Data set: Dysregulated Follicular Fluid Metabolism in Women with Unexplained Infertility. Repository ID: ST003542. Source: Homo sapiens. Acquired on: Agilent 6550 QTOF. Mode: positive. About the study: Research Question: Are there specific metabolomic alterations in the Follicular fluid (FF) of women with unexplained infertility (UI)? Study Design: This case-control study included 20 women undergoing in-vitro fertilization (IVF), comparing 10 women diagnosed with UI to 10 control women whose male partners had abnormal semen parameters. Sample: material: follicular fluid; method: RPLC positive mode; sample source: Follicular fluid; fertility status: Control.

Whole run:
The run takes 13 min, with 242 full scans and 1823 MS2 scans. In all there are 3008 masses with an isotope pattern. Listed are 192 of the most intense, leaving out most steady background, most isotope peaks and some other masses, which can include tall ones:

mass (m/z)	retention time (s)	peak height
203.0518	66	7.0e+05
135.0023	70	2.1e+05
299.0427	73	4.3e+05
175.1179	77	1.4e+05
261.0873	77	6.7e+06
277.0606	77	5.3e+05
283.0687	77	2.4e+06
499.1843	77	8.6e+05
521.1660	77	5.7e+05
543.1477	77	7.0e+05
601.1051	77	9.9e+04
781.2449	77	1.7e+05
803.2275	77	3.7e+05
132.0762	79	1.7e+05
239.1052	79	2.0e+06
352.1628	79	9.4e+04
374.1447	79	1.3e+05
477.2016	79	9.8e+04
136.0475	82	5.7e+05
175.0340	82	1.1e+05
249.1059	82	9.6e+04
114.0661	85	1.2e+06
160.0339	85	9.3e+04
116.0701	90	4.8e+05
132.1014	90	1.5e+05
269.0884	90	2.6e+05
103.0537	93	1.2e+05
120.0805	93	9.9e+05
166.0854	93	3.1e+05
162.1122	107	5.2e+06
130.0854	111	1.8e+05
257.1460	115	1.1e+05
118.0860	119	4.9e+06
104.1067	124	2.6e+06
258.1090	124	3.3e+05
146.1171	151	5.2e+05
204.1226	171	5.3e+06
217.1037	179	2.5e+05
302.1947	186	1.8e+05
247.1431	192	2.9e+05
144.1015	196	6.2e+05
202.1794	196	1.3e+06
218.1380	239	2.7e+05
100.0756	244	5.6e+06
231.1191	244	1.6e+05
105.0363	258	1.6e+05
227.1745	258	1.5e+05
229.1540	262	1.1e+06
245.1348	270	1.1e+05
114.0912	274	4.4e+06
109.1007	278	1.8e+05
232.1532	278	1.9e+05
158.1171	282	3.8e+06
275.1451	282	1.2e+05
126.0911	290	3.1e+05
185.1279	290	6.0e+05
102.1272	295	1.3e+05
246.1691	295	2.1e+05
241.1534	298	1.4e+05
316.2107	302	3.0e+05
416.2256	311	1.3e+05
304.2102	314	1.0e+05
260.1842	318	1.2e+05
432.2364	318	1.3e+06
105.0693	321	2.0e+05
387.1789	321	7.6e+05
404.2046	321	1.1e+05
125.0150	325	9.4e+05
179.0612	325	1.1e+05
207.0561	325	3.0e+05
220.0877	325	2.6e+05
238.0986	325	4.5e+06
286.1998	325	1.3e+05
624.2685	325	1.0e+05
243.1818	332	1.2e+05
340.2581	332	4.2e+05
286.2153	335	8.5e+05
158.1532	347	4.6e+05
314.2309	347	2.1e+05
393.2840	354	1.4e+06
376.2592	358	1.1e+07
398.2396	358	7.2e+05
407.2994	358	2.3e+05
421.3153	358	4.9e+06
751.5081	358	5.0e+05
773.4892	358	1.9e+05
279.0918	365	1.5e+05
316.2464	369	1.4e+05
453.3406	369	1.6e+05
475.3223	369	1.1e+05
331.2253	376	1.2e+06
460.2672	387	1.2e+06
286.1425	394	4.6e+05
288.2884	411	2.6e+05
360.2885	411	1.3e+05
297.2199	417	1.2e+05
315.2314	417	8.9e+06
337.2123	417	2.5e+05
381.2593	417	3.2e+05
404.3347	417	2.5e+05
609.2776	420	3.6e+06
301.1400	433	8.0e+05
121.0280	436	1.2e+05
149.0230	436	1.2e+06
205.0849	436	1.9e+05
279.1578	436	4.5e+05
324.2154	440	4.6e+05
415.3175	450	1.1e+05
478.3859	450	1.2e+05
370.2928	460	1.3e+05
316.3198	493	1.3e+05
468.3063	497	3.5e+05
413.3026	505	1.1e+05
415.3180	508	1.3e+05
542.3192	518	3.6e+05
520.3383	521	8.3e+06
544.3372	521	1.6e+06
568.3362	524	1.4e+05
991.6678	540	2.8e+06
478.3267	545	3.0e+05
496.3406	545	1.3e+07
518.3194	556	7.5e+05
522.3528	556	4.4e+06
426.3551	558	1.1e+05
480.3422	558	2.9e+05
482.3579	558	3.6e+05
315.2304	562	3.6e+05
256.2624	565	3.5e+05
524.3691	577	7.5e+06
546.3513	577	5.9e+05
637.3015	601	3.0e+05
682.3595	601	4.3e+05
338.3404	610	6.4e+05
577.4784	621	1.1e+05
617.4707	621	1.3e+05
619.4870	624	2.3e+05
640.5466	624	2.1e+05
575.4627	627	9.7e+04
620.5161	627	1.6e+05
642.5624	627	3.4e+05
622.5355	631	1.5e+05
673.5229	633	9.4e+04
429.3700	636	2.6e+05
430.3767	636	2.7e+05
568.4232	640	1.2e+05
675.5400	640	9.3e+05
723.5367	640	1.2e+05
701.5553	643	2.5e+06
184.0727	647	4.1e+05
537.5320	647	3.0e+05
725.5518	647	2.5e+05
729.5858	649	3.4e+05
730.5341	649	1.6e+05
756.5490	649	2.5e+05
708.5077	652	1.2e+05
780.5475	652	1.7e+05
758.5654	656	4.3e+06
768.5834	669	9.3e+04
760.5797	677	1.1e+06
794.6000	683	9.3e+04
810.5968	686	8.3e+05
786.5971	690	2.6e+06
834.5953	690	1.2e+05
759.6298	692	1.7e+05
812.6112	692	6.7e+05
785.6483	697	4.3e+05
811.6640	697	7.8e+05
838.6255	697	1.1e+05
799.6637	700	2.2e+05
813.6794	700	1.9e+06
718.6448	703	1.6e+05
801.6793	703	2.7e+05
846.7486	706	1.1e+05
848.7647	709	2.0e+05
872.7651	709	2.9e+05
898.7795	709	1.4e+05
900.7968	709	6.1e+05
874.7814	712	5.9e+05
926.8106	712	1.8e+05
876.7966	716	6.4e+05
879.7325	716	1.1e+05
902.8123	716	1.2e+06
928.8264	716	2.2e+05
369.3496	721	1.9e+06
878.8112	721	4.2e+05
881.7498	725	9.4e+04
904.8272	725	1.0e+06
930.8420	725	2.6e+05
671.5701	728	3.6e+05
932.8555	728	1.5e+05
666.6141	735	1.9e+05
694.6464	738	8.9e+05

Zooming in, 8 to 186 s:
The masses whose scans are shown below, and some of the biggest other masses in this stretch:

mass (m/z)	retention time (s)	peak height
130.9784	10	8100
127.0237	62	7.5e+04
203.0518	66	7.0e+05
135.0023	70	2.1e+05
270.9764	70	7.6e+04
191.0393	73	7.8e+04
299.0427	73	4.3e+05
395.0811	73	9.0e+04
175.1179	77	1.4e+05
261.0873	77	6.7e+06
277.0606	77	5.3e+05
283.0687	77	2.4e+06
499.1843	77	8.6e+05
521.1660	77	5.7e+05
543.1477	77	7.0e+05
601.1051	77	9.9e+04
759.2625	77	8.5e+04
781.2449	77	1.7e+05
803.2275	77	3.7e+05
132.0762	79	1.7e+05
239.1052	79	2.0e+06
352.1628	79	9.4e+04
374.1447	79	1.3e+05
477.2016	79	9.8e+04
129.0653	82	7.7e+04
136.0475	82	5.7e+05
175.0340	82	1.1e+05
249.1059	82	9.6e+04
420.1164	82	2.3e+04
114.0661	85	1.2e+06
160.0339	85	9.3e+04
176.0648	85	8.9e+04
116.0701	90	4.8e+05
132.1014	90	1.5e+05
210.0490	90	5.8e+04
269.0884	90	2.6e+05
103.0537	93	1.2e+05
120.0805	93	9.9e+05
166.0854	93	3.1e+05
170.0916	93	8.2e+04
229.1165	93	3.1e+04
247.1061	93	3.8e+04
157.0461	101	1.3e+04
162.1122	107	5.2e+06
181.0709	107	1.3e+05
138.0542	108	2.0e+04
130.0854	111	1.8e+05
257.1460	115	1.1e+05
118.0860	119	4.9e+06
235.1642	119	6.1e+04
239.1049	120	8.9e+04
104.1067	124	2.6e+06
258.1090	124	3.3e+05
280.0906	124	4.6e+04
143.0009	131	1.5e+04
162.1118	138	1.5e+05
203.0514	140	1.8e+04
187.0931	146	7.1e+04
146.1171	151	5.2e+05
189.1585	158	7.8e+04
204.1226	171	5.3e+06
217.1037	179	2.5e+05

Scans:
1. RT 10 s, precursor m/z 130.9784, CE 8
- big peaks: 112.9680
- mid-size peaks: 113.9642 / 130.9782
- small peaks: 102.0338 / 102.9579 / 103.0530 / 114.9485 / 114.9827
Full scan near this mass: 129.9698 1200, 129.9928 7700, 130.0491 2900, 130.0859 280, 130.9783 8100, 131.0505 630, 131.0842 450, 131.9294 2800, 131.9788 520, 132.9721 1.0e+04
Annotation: Likely inorganic or metal-containing ion.

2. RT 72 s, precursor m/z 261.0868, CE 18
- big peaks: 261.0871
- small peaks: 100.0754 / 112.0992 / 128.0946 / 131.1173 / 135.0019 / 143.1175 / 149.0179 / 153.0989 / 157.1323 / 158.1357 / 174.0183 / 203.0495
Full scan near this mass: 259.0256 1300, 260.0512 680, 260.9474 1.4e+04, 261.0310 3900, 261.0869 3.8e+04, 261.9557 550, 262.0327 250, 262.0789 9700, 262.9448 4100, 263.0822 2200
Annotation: 4-(2-Hydroxyethyl)-1-piperazineethanesulfonic acid, O=S(=O)(O)CCN1CCN(CCO)CC1; C8H18N2O4S, [M+Na]+. No standard was run.
Assigned peaks:
261.0871 = C8H18N2NaO4S+ precursor
174.0183 = C4H9NNaO3S+ loss of C4H9NO
157.1323 = C8H17N2O+ (piece *CCN1CCN(CCO)CC1)
153.0989 = C6H14N2NaO+
143.1175 = C7H15N2O+ (piece *CN1CCN(CCO)CC1)
131.1173 = C6H15N2O+ (piece *N1CCN(CCO)CC1)
100.0754 = C5H10NO+
Chance of each structure for C8H18N2O4S [M+Na]+:
4-(2-Hydroxyethyl)-1-piperazineethanesulfonic acid, O=S(=O)(O)CCN1CCN(CCO)CC1, p=0.91
other, p=0.09

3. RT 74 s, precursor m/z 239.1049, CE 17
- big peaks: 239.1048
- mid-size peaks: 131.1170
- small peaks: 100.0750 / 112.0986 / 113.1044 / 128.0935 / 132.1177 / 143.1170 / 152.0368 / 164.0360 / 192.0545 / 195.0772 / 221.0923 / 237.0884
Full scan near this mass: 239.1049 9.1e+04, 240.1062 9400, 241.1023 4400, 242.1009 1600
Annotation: Comes out with scan 2, and the two masses fit one molecule, C8H18N2O4S, as [M+Na]+ there and [M+H]+ here. C8H18N2O4S, [M+H]+: 4-(2-Hydroxyethyl)-1-piperazineethanesulfonic acid or an isomer (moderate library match). O=S(=O)([O-])CCN1CC[NH+](CCO)CC1. Class: Organoheterocyclic compounds > Diazinanes.
Assigned peaks:
239.1048 = C8H19N2O4S+ precursor
164.0360 = C5H10NO3S+ loss of C3H9NO
152.0368 = C4H10NO3S+ loss of C4H9NO
143.1170 = C7H15N2O+ loss of CH4O3S
131.1170 = C6H15N2O+
100.0750 = C5H10NO+

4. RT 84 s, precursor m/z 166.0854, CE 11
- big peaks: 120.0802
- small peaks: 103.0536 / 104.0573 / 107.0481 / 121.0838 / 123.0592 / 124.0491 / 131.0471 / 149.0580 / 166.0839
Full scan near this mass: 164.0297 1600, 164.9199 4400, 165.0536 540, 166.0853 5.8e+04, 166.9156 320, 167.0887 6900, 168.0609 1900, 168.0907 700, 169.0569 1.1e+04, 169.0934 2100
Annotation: Phenylalanine, C9H11NO2, [M+H]+, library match (level 2). SMILES O=C(O)C(N)Cc1ccccc1. Class: Carboxylic acids and derivatives.
Assigned peaks:
166.0839 = C9H12NO2+ precursor
149.0580 = C9H9O2+ loss of NH3
120.0802 = C8H10N+ loss of CH2O2
107.0481 = C7H7O+ loss of C2H5NO
103.0536 = C8H7+ loss of CH5NO2

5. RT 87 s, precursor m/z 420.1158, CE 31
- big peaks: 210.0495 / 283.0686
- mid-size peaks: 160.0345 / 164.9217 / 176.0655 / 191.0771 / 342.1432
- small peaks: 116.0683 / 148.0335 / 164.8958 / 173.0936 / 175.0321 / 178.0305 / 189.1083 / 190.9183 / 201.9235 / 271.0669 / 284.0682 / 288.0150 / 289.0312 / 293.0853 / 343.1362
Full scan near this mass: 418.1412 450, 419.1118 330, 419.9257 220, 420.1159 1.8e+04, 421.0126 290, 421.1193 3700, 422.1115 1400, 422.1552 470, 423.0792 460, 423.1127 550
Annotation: No annotation.

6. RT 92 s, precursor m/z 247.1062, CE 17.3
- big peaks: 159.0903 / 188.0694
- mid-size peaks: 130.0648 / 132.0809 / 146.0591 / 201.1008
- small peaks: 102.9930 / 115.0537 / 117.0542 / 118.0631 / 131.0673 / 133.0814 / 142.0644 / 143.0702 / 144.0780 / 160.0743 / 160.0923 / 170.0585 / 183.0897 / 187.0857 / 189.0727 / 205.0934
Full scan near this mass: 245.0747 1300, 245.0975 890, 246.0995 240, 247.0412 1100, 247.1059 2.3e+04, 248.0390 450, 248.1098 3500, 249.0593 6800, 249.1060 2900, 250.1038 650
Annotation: Putatively N-Acetyltryptophan (C13H14N2O3, [M+H]+): CC(=O)NC(Cc1c[nH]c2ccccc12)C(=O)O Isomers are not excluded.
Assigned peaks:
201.1008 = C12H13N2O+ loss of CH2O2
188.0694 = C11H10NO2+ (piece *C(Cc1c[nH]c2ccccc12)C(=O)O)
187.0857 = C11H11N2O+ loss of C2H4O2
183.0897 = C12H11N2+ loss of CH2O2 + H2O
170.0585 = C11H8NO+ loss of C2H7NO2
160.0743 = C10H10NO+ loss of C3H5NO2
159.0903 = C10H11N2+ tryptophan immonium
146.0591 = C9H8NO+
143.0702 = C7H11O3+
142.0644 = C10H8N+
132.0809 = C9H10N+ (piece *Cc1c[nH]c2ccccc12)
130.0648 = C9H8N+ indolylmethyl (quinolinium)
117.0542 = C5H9O3+
115.0537 = C9H7+

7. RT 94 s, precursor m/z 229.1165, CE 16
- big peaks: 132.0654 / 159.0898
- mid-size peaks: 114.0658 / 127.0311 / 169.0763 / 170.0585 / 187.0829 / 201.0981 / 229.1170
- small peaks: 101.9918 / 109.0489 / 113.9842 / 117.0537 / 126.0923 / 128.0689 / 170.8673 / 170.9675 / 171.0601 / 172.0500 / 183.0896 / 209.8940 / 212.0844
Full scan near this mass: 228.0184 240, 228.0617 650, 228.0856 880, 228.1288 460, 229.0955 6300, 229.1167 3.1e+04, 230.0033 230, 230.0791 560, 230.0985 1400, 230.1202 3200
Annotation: Low-mass fragments fit 117.0537 C5H9O3+, 109.0489 C3H9O4+.

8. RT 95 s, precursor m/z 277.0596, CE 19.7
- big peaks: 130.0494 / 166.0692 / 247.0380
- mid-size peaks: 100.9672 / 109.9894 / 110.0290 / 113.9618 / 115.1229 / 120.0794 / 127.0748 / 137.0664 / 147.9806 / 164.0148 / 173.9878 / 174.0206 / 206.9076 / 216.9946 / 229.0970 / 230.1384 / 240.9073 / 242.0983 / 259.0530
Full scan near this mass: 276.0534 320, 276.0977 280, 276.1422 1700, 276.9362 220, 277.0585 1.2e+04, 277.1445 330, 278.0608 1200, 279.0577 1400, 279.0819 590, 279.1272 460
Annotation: This mass peaks at the same time as that of scan 2, and together they fit one molecule, C8H18N2O4S, as [M+Na]+ there and [M+K]+ here. From this scan alone: Low-mass fragments fit 130.0494 C5H8NO3+, 127.0748 C7H11O2+.

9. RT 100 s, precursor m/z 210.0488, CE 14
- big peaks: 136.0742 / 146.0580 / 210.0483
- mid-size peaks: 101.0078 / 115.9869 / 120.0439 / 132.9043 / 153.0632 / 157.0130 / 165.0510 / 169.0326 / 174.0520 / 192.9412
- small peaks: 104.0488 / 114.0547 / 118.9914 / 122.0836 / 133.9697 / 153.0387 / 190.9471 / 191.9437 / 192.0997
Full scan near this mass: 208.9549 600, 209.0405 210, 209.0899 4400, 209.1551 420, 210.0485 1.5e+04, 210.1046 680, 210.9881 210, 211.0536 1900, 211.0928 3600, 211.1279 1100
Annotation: This mass peaks at the same time as that of scan 4, and together they fit one molecule, C9H11NO2, as [M+H]+ there and [M+2Na-H]+ here. Without that clue: Low-mass fragments fit 114.0547 C5H8NO2+.

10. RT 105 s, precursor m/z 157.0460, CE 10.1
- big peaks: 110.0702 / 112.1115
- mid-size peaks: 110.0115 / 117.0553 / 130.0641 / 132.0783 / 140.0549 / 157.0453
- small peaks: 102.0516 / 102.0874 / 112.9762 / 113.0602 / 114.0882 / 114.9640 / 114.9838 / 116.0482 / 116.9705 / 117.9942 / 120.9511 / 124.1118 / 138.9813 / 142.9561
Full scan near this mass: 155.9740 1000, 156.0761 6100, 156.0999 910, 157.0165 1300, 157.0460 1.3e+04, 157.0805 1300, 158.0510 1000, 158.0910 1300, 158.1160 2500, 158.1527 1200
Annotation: No confident match or formula.

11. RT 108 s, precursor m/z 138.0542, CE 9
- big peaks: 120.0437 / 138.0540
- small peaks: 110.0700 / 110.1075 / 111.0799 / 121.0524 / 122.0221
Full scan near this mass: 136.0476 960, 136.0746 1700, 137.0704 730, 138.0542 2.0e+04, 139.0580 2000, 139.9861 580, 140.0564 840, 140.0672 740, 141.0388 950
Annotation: Ion formula C7H8NO2+; adduct and structure open.
Assigned peaks:
138.0540 = C7H8NO2+ precursor
122.0221 = C6H4NO2+ loss of CH4
120.0437 = C7H6NO+ loss of H2O

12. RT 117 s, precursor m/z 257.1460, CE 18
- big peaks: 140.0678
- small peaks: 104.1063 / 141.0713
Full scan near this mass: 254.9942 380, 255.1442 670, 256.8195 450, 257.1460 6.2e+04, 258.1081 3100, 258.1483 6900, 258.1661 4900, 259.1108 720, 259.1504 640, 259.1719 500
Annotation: Ion formula C10H22N2NaO4+; adduct and structure open.
Assigned peaks:
140.0678 = C5H11NNaO2+
104.1063 = C5H14NO+

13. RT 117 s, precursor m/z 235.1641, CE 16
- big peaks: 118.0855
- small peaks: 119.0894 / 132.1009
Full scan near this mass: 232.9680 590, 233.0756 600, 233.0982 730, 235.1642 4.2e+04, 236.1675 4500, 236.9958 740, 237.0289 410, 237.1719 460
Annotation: Ion formula C10H23N2O4+; adduct and structure open.
Assigned peaks:
118.0855 = C5H12NO2+

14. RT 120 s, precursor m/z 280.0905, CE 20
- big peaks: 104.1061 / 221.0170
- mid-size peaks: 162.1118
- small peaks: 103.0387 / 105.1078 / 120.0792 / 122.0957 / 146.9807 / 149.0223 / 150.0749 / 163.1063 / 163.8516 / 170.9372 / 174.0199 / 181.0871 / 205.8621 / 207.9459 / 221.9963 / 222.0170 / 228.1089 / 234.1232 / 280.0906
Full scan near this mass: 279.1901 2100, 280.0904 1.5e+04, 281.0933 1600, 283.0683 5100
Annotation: Glycero-3-phosphocholine, C[N+](C)(C)CCOP(=O)([O-])OCC(O)CO; C8H20NO6P, [M+Na]+. No standard was run. Likely class: Glycerophospholipids.
Assigned peaks:
280.0906 = C8H20NNaO6P+ precursor
221.0170 = C5H11NaO6P+ (piece *CCOP(=O)([O-])OCC(O)CO)
162.1118 = C7H16NO3+
146.9807 = C2H5NaO4P+
104.1061 = C5H14NO+ choline
Chance of each structure for C8H20NO6P [M+Na]+:
Glycero-3-phosphocholine, C[N+](C)(C)CCOP(=O)([O-])OCC(O)CO, p=0.94
other, p=0.06

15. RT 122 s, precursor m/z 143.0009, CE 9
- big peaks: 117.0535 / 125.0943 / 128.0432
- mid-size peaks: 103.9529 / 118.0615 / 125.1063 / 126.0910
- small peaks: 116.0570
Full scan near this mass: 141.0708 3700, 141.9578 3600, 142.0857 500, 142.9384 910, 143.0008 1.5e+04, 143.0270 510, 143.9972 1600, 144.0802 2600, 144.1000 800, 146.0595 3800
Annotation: Not annotated.

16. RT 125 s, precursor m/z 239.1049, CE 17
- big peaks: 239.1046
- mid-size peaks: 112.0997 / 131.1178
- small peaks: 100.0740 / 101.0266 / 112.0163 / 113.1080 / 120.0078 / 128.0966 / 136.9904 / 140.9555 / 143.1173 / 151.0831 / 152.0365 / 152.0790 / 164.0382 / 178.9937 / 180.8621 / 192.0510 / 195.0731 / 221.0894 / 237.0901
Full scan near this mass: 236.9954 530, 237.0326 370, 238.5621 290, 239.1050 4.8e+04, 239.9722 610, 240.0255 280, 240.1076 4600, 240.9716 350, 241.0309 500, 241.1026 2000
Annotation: Tentatively 4-(2-Hydroxyethyl)-1-piperazineethanesulfonic acid, O=S(=O)(O)CCN1CCN(CCO)CC1 (C8H18N2O4S, [M+H]+). This spectrum alone may not be enough to confirm it.
Assigned peaks:
239.1046 = C8H19N2O4S+ precursor
152.0365 = C4H10NO3S+ loss of C4H9NO
143.1173 = C7H15N2O+ loss of CH4O3S
136.9904 = C3H5O4S+
131.1178 = C6H15N2O+
Chance of each structure for C8H18N2O4S [M+H]+:
4-(2-Hydroxyethyl)-1-piperazineethanesulfonic acid, O=S(=O)(O)CCN1CCN(CCO)CC1, p=0.55
other, p=0.45

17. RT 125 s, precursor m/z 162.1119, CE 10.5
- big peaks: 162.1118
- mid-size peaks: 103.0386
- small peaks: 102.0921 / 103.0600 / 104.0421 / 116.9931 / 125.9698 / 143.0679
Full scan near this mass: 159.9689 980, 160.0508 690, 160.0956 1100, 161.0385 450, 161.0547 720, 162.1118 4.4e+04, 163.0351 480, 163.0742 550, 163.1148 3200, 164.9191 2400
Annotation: Ion formula C7H16NO3+; adduct and structure open. A better scan would help confirm this.
Assigned peaks:
162.1118 = C7H16NO3+ precursor
103.0386 = C4H7O3+ loss of C3H9N

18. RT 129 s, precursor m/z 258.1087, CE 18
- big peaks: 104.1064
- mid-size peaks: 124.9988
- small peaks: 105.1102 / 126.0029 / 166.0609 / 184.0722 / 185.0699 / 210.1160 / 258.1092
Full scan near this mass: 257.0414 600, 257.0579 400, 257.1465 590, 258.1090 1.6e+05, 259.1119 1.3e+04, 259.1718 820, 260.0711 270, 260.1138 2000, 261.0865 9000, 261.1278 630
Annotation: Comes out with scan 14, and together they fit one molecule, C8H20NO6P, as [M+Na]+ there and [M+H]+ here. From this scan alone: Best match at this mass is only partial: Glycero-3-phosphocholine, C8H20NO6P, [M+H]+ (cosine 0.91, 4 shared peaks). Ranked ion formulas (unconfirmed): C8H21NO6P+, score 0.72; C10H21KNO4+, score 0.18. Under C8H21NO6P+: fragment formulas: 184.0722 C5H15NO4P+, 166.0609 C5H13NO3P+, 124.9988 C2H6O4P+, 104.1064 C5H14NO+.

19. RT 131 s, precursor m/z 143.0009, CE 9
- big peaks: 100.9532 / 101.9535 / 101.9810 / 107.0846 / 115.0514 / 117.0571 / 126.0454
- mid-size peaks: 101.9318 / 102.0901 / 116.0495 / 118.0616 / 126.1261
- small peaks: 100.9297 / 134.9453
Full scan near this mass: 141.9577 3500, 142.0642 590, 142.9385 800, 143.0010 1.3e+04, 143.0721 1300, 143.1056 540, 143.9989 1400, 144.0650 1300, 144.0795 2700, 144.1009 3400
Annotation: Neutral losses: C3H6 to 100.9532.

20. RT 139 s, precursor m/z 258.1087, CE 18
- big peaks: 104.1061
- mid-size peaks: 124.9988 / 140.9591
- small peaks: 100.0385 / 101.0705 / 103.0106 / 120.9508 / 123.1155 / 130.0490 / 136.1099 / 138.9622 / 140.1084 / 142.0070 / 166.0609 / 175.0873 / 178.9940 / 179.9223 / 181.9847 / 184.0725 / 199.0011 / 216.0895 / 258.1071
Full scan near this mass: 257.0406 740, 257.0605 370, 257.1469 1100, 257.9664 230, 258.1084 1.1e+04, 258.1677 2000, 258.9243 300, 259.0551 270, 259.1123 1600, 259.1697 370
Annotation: This mass peaks at the same time as that of scan 14, and the two masses fit one molecule, C8H20NO6P, as [M+Na]+ there and [M+H]+ here. The ion is then C8H21NO6P+.
Assigned peaks:
258.1071 = C8H21NO6P+ precursor
184.0725 = C5H15NO4P+ loss of C3H6O2
130.0490 = C5H8NO3+
124.9988 = C2H6O4P+
104.1061 = C5H14NO+
100.0385 = C4H6NO2+

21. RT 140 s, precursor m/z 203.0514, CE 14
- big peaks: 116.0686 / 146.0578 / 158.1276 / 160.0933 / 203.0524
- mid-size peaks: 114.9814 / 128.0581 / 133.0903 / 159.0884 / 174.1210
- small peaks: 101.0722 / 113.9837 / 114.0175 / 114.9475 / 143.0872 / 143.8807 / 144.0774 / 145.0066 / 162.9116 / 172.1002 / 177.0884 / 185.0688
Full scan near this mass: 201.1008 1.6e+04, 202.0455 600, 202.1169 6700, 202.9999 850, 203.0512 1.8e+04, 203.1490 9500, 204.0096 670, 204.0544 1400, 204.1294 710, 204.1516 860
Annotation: No annotation.

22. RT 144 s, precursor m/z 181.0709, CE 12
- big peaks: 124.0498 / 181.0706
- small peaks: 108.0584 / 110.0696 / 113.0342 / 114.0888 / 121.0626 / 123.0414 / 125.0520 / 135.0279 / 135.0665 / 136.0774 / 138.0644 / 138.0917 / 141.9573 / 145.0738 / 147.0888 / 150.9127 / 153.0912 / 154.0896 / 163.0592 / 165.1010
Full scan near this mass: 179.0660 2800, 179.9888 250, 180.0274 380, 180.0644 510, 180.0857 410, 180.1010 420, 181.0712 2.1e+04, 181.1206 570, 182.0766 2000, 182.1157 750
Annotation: C7H9N4O2+; most likely C7H8N4O2 as [M+H]+. No structure assigned.
Assigned peaks:
181.0706 = C7H9N4O2+ precursor
138.0644 = C6H8N3O+ loss of HNCO
124.0498 = C5H6N3O+ loss of C2H3NO
110.0696 = C5H8N3+ loss of C2HNO2
Chance of each structure for C7H8N4O2 [M+H]+:
Paraxanthine, Cn1c(O)nc2ncn(C)c2c1=O, p=0.26
Cn1c2ncnc-2c(O)n(C)c1=O, p=0.08
Theophylline, Cn1c(=O)c2[nH]cnc2n(C)c1=O, p=0.07
other, p=0.59

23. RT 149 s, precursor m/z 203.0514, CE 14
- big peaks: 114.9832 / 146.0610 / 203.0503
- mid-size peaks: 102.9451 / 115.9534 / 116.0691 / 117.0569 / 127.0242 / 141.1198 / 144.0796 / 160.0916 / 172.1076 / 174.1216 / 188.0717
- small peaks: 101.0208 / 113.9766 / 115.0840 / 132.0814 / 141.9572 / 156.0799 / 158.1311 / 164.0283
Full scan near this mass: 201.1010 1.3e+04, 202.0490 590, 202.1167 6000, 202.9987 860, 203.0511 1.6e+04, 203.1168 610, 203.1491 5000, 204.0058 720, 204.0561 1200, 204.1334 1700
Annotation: No annotation.

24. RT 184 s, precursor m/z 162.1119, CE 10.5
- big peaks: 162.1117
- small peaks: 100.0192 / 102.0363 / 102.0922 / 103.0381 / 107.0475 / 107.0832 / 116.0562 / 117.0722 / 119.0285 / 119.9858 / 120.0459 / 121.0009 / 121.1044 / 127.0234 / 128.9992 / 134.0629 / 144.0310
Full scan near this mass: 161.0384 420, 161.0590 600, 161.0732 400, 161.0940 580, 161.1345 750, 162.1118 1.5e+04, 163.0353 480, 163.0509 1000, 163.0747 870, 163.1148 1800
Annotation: Neutral losses: C3H9N to 103.0381. Low-mass fragments fit 103.0381 C4H7O3+.

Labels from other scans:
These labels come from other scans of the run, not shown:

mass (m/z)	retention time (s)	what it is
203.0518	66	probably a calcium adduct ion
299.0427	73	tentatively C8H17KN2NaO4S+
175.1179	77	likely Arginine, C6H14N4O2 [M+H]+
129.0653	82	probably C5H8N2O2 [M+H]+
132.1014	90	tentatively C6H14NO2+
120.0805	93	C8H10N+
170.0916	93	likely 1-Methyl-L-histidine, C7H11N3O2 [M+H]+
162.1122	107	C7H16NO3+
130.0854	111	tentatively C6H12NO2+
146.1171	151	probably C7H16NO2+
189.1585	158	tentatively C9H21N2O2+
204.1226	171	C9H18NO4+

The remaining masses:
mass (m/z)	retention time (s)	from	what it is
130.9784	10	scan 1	probably an inorganic or metal-containing ion
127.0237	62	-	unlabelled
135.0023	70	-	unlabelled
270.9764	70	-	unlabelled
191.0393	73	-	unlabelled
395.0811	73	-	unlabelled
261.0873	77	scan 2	4-(2-Hydroxyethyl)-1-piperazineethanesulfonic acid, C8H18N2O4S [M+Na]+, usually a lab contaminant
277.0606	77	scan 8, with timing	probably [M+K]+ of the molecule that gives 261.0873 (C8H18N2O4S), usually a lab contaminant
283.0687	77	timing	probably [M+2Na-H]+ of the molecule that gives 261.0873 (C8H18N2O4S), usually a lab contaminant
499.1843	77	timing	probably [2M+Na]+ of the molecule that gives 261.0873 (C8H18N2O4S), usually a lab contaminant
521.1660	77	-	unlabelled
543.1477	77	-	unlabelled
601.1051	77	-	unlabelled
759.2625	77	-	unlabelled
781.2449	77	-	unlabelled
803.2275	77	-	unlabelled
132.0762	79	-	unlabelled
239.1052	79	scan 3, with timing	probably [M+H]+ of the molecule that gives 261.0873 (C8H18N2O4S), usually a lab contaminant
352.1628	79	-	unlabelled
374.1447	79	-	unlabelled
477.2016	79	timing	probably [2M+H]+ of the molecule that gives 261.0873 (C8H18N2O4S), usually a lab contaminant
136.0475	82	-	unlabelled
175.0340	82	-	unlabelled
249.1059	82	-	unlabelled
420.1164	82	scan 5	unlabelled
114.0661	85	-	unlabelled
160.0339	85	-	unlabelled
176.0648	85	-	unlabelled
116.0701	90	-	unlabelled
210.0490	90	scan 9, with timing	probably [M+2Na-H]+ of the molecule that gives 166.0854 (putatively Phenylalanine)
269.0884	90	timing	probably [M+Na]+ of the molecule that gives 247.1061 (putatively N-Acetyltryptophan)
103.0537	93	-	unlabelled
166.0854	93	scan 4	putatively Phenylalanine, C9H11NO2 [M+H]+
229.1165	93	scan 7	unlabelled
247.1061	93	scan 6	putatively N-Acetyltryptophan, C13H14N2O3 [M+H]+
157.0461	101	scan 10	unlabelled
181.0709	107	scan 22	probably C7H8N4O2 [M+H]+
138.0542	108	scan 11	C7H8NO2+
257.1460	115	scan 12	C10H22N2NaO4+
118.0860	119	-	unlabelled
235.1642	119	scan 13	C10H23N2O4+
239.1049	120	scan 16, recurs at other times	tentatively 4-(2-Hydroxyethyl)-1-piperazineethanesulfonic acid, C8H18N2O4S [M+H]+, usually a lab contaminant (perhaps background, or a peak's tail)
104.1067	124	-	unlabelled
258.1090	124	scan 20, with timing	probably [M+H]+ of the molecule that gives 280.0906 (Glycero-3-phosphocholine)
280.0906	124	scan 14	Glycero-3-phosphocholine, C8H20NO6P [M+Na]+
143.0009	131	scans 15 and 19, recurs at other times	unlabelled (perhaps background, or a peak's tail)
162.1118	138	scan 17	probably C7H16NO3+
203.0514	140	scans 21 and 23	unlabelled
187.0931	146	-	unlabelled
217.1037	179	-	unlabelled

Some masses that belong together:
- At 77 s, 6 masses probably come from one molecule, 4-(2-Hydroxyethyl)-1-piperazineethanesulfonic acid (C8H18N2O4S), usually a lab contaminant: 261.0873 [M+Na]+, 239.1052 [M+H]+, 277.0606 [M+K]+, 283.0687 [M+2Na-H]+, 477.2016 [2M+H]+ and 499.1843 [2M+Na]+.
- At 93 s, 2 masses probably come from one molecule, putatively Phenylalanine (C9H11NO2): 166.0854 [M+H]+ and 210.0490 [M+2Na-H]+.
- At 93 s, 2 masses probably come from one molecule, putatively N-Acetyltryptophan (C13H14N2O3): 247.1061 [M+H]+ and 269.0884 [M+Na]+.
- At 124 s, 2 masses probably come from one molecule, Glycero-3-phosphocholine (C8H20NO6P): 280.0906 [M+Na]+ and 258.1090 [M+H]+.